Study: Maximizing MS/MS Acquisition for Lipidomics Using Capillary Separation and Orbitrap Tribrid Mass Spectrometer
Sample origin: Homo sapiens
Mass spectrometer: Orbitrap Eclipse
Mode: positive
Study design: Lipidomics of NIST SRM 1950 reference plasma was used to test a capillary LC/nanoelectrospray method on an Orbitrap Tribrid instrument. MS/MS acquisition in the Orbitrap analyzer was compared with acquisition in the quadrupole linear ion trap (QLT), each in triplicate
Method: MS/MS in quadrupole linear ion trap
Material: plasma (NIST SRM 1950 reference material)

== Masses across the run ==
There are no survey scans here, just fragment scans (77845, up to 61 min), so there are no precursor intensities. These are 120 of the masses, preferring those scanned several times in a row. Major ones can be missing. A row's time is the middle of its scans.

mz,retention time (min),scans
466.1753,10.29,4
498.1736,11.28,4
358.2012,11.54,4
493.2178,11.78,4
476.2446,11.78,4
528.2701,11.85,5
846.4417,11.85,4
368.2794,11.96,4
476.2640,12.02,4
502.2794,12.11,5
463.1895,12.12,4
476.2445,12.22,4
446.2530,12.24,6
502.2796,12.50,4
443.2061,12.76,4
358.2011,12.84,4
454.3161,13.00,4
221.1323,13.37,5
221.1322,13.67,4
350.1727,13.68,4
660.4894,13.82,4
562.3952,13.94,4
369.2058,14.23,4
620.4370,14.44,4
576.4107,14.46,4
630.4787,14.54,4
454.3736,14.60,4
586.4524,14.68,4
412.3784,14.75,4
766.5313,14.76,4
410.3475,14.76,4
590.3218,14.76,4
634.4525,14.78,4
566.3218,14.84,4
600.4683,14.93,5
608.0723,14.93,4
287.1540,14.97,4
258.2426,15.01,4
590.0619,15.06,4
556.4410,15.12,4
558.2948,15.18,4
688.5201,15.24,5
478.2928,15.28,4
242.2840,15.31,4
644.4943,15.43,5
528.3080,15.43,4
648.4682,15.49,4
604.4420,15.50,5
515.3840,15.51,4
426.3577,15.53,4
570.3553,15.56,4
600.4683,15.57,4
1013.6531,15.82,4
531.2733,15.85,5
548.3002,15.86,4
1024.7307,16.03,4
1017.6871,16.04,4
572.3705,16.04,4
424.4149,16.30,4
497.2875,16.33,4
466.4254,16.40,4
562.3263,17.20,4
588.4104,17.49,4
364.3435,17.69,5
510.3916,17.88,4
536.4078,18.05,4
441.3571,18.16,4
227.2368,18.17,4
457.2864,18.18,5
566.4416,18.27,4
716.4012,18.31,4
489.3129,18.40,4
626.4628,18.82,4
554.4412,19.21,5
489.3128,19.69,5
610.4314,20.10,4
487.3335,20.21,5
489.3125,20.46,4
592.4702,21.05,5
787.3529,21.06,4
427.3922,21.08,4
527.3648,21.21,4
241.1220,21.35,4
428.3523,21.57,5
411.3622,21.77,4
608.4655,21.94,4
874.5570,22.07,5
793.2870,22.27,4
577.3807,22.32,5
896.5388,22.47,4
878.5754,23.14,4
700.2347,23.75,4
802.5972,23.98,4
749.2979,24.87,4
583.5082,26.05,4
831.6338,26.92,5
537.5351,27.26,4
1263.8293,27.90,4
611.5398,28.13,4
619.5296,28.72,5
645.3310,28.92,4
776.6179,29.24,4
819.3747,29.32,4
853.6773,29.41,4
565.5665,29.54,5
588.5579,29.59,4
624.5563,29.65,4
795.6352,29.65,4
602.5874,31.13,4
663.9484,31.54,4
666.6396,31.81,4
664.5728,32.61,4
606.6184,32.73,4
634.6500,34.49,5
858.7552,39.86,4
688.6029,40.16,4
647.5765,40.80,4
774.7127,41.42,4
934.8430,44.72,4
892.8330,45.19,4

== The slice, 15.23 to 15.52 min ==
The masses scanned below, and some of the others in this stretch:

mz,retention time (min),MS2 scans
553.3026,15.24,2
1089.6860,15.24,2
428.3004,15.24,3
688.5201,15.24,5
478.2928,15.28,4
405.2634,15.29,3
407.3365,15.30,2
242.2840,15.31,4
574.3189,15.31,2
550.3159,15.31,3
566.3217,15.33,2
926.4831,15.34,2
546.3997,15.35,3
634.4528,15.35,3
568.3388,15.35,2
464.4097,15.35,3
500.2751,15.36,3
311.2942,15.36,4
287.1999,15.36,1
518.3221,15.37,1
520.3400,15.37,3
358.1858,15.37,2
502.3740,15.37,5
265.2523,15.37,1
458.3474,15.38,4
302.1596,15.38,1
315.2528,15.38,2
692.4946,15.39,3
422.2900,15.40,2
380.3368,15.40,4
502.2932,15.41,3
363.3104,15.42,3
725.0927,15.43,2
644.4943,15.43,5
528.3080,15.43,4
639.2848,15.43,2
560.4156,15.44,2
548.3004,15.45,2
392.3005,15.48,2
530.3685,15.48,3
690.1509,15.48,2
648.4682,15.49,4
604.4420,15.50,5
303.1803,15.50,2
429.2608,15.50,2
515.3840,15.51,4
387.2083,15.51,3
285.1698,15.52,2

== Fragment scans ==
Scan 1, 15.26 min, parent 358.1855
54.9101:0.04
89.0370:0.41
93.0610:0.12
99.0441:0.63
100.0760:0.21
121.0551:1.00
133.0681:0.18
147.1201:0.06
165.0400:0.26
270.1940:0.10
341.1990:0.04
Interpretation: Tentative composition C17H28NO7+. This spectrum alone may not be enough to confirm it. Some main peaks are unassigned, so the spectrum may be mixed.

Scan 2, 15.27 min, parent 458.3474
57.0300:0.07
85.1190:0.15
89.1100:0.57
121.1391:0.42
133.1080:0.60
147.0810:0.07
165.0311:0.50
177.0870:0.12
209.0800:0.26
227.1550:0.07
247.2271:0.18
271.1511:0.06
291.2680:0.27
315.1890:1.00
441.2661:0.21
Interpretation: Composition C25H48NO6+; not identified further. This scan alone may not settle the call. Some main peaks are unassigned, so the spectrum may be mixed.

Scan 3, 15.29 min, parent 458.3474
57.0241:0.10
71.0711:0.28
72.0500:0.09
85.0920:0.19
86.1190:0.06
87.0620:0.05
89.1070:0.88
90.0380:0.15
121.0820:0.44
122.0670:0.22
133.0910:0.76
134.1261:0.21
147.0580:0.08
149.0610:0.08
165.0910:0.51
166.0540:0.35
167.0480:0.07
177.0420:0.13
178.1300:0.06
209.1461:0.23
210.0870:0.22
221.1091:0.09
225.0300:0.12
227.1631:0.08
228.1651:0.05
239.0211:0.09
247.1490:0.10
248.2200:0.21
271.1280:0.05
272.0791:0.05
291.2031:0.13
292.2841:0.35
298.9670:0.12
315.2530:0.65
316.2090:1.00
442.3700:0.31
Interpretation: Composition C25H48NO6+; not identified further. This scan alone may not settle the call. Some main peaks are unassigned, so the spectrum may be mixed.

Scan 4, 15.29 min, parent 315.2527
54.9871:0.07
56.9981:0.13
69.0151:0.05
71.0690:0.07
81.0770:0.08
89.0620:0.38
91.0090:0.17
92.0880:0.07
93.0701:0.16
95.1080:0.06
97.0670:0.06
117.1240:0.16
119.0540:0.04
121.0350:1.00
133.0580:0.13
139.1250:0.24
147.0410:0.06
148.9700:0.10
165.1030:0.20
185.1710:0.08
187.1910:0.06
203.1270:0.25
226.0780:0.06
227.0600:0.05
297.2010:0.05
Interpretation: Tentative composition C18H35O4+. Some main peaks are unassigned, so the spectrum may be mixed.

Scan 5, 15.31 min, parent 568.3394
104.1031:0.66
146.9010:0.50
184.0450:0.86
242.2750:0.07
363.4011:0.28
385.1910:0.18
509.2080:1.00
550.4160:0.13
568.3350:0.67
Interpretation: Tentative composition C28H52NNaO7P+. This scan alone may not settle the call. Some main peaks are unassigned, so the spectrum may be mixed.

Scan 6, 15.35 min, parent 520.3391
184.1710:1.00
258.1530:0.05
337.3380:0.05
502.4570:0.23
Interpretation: Tentative composition C26H51NO7P+. This scan alone may not settle the call.

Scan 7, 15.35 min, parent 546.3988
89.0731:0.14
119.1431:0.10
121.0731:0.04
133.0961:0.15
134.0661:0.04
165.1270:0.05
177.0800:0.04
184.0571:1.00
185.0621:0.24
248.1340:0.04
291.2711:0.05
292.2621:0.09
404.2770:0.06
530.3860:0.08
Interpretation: Tentative composition C29H56NO8+. This scan alone may not settle the call. Confidence 0.64.
Candidates for C29H52O8 [M+NH4]+, with the chance of each:
  CCCCCCCCCc1ccc(OCCOCCOCCOCCOCCOCCOCCO)cc1, p=0.23
  something else, p=0.77

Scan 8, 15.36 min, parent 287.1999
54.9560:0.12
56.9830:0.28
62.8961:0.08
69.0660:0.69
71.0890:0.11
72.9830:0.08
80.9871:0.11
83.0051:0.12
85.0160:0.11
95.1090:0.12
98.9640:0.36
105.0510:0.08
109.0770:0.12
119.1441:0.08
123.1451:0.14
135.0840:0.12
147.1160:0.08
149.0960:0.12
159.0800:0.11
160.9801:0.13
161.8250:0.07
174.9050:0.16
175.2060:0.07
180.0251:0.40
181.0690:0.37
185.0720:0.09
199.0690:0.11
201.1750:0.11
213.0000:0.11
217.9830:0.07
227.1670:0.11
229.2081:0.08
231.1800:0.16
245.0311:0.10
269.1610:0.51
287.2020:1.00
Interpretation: No annotation.

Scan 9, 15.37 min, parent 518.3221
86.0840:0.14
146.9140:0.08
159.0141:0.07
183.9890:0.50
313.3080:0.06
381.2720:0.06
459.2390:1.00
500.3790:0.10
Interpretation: Tentative composition C24H50NNaO7P+.

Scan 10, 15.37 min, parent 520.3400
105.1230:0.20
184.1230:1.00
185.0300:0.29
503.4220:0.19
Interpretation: Composition C26H51NO7P+; not identified further. This scan alone may not settle the call.

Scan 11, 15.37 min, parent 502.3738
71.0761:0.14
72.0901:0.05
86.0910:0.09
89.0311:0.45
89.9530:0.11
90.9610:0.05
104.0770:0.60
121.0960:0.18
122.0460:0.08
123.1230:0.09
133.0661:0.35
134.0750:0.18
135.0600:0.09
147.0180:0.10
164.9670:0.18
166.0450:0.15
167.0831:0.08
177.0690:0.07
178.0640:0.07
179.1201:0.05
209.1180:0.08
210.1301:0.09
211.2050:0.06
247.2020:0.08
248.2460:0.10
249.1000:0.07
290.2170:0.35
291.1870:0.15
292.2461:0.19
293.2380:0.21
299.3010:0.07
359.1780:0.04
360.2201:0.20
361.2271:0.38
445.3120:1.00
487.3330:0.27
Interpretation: Composition C27H52NO7+; not identified further. This scan alone may not settle the call. Some main peaks are unassigned, so the spectrum may be mixed.

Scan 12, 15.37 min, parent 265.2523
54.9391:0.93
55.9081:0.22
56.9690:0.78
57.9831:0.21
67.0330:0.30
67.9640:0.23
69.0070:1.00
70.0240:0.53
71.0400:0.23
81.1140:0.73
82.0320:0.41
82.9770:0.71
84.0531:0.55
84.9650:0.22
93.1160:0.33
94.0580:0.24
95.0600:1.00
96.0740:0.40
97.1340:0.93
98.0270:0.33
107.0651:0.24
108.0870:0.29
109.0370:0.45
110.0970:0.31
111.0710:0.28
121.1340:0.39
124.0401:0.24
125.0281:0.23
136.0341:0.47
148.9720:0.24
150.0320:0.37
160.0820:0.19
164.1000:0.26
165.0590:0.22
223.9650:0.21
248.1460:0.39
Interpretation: Tentative composition C18H33O+. May be an in-source fragment. Some main peaks are unassigned, so the spectrum may be mixed.

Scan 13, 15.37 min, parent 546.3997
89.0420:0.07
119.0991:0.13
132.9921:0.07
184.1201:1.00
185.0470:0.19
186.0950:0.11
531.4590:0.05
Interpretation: Tentative composition C29H56NO8+. This scan alone may not settle the call. Some main peaks are unassigned, so the spectrum may be mixed.

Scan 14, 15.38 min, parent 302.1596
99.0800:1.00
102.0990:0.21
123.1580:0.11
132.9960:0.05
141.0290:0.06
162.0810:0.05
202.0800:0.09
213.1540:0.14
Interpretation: Losses from the precursor: C8H13NO5 to 99.0800. Tentative composition C14H24NO6+. Confidence 0.57.

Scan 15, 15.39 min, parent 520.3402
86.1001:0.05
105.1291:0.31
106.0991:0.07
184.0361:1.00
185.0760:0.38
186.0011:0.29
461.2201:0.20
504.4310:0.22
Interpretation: Composition C26H51NO7P+; not identified further. This scan alone may not settle the call. Some main peaks are unassigned, so the spectrum may be mixed.

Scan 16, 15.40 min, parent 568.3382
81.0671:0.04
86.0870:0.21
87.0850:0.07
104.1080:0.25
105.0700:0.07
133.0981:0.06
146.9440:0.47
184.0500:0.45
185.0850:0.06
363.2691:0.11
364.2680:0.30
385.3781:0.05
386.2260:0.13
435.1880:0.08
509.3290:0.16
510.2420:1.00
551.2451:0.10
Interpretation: Composition C28H52NNaO7P+; not identified further. This scan alone may not settle the call.

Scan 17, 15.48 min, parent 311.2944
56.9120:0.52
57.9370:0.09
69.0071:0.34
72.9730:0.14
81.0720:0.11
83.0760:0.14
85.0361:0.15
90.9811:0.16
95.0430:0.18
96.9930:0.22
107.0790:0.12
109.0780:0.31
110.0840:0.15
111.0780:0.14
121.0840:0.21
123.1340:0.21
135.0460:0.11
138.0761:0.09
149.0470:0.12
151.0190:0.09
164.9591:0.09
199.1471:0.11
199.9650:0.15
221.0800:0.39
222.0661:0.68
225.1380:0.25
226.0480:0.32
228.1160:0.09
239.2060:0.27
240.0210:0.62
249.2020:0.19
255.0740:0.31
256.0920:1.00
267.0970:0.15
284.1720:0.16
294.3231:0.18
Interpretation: Tentative composition C20H39O2+. Some main peaks are unassigned, so the spectrum may be mixed.

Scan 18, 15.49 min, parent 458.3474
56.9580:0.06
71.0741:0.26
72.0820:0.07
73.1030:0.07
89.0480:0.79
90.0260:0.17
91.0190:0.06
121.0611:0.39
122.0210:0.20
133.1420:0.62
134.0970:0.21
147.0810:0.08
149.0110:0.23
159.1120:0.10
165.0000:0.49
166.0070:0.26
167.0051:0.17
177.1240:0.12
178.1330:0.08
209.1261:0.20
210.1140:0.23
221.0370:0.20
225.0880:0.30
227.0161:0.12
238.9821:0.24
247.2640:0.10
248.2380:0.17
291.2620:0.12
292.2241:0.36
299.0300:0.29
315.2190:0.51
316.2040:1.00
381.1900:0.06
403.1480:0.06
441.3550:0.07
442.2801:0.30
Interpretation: Composition C25H48NO6+; not identified further. This scan alone may not settle the call. Some main peaks are unassigned, so the spectrum may be mixed.

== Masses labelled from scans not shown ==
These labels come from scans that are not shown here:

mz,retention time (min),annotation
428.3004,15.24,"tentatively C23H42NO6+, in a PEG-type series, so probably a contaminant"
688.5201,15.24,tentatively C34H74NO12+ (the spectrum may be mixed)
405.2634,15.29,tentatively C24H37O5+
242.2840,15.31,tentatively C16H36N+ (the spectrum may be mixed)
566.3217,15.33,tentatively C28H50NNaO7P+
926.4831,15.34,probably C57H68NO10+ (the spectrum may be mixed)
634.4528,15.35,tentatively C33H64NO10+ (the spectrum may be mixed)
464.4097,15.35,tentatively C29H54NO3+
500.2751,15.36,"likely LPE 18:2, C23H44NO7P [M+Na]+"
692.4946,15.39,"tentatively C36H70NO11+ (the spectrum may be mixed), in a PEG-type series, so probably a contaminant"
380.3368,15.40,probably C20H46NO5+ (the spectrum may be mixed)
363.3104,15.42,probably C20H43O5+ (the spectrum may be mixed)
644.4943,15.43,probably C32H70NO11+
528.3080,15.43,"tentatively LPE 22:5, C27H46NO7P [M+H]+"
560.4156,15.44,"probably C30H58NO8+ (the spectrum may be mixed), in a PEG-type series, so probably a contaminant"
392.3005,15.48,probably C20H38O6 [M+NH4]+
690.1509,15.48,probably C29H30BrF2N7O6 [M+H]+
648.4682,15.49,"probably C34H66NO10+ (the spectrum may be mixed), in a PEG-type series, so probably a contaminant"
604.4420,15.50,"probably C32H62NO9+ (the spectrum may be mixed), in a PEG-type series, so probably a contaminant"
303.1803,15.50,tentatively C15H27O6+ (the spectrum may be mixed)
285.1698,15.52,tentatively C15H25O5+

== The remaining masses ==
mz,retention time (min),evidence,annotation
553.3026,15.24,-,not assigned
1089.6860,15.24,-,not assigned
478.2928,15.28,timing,probably [M+H]+ of the molecule that gives 500.2751 (likely LPE 18:2)
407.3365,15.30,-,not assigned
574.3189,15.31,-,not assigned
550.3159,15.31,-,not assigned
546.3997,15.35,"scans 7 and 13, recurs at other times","tentatively C29H56NO8+ (perhaps background, or a peak's tail)"
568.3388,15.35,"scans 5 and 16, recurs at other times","tentatively C28H52NNaO7P+ (the spectrum may be mixed) (perhaps background, or a peak's tail)"
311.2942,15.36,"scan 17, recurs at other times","tentatively C20H39O2+ (the spectrum may be mixed) (perhaps background, or a peak's tail)"
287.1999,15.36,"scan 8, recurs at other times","not assigned (perhaps background, or a peak's tail)"
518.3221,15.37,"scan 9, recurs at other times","tentatively C24H50NNaO7P+ (perhaps background, or a peak's tail)"
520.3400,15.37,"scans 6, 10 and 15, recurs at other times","tentatively C26H51NO7P+ (perhaps background, or a peak's tail)"
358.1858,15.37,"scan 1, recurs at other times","tentatively C17H28NO7+ (the spectrum may be mixed) (perhaps background, or a peak's tail)"
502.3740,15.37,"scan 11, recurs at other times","probably C27H52NO7+ (the spectrum may be mixed) (perhaps background, or a peak's tail)"
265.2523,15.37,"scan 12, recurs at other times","tentatively C18H33O+ (the spectrum may be mixed) (perhaps background, or a peak's tail)"
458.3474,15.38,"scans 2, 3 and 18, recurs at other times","probably C25H48NO6+ (the spectrum may be mixed) (perhaps background, or a peak's tail)"
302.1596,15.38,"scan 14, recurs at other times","tentatively C14H24NO6+ (perhaps background, or a peak's tail)"
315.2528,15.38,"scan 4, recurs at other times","tentatively C18H35O4+ (the spectrum may be mixed) (perhaps background, or a peak's tail)"
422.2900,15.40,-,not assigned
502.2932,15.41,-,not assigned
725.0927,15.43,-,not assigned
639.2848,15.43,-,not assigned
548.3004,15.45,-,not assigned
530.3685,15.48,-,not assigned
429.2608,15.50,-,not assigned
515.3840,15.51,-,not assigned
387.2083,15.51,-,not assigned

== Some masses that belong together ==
- At 15.36 min, 2 masses probably come from one molecule, likely LPE 18:2 (C23H44NO7P): 500.2751 [M+Na]+ and 478.2928 [M+H]+.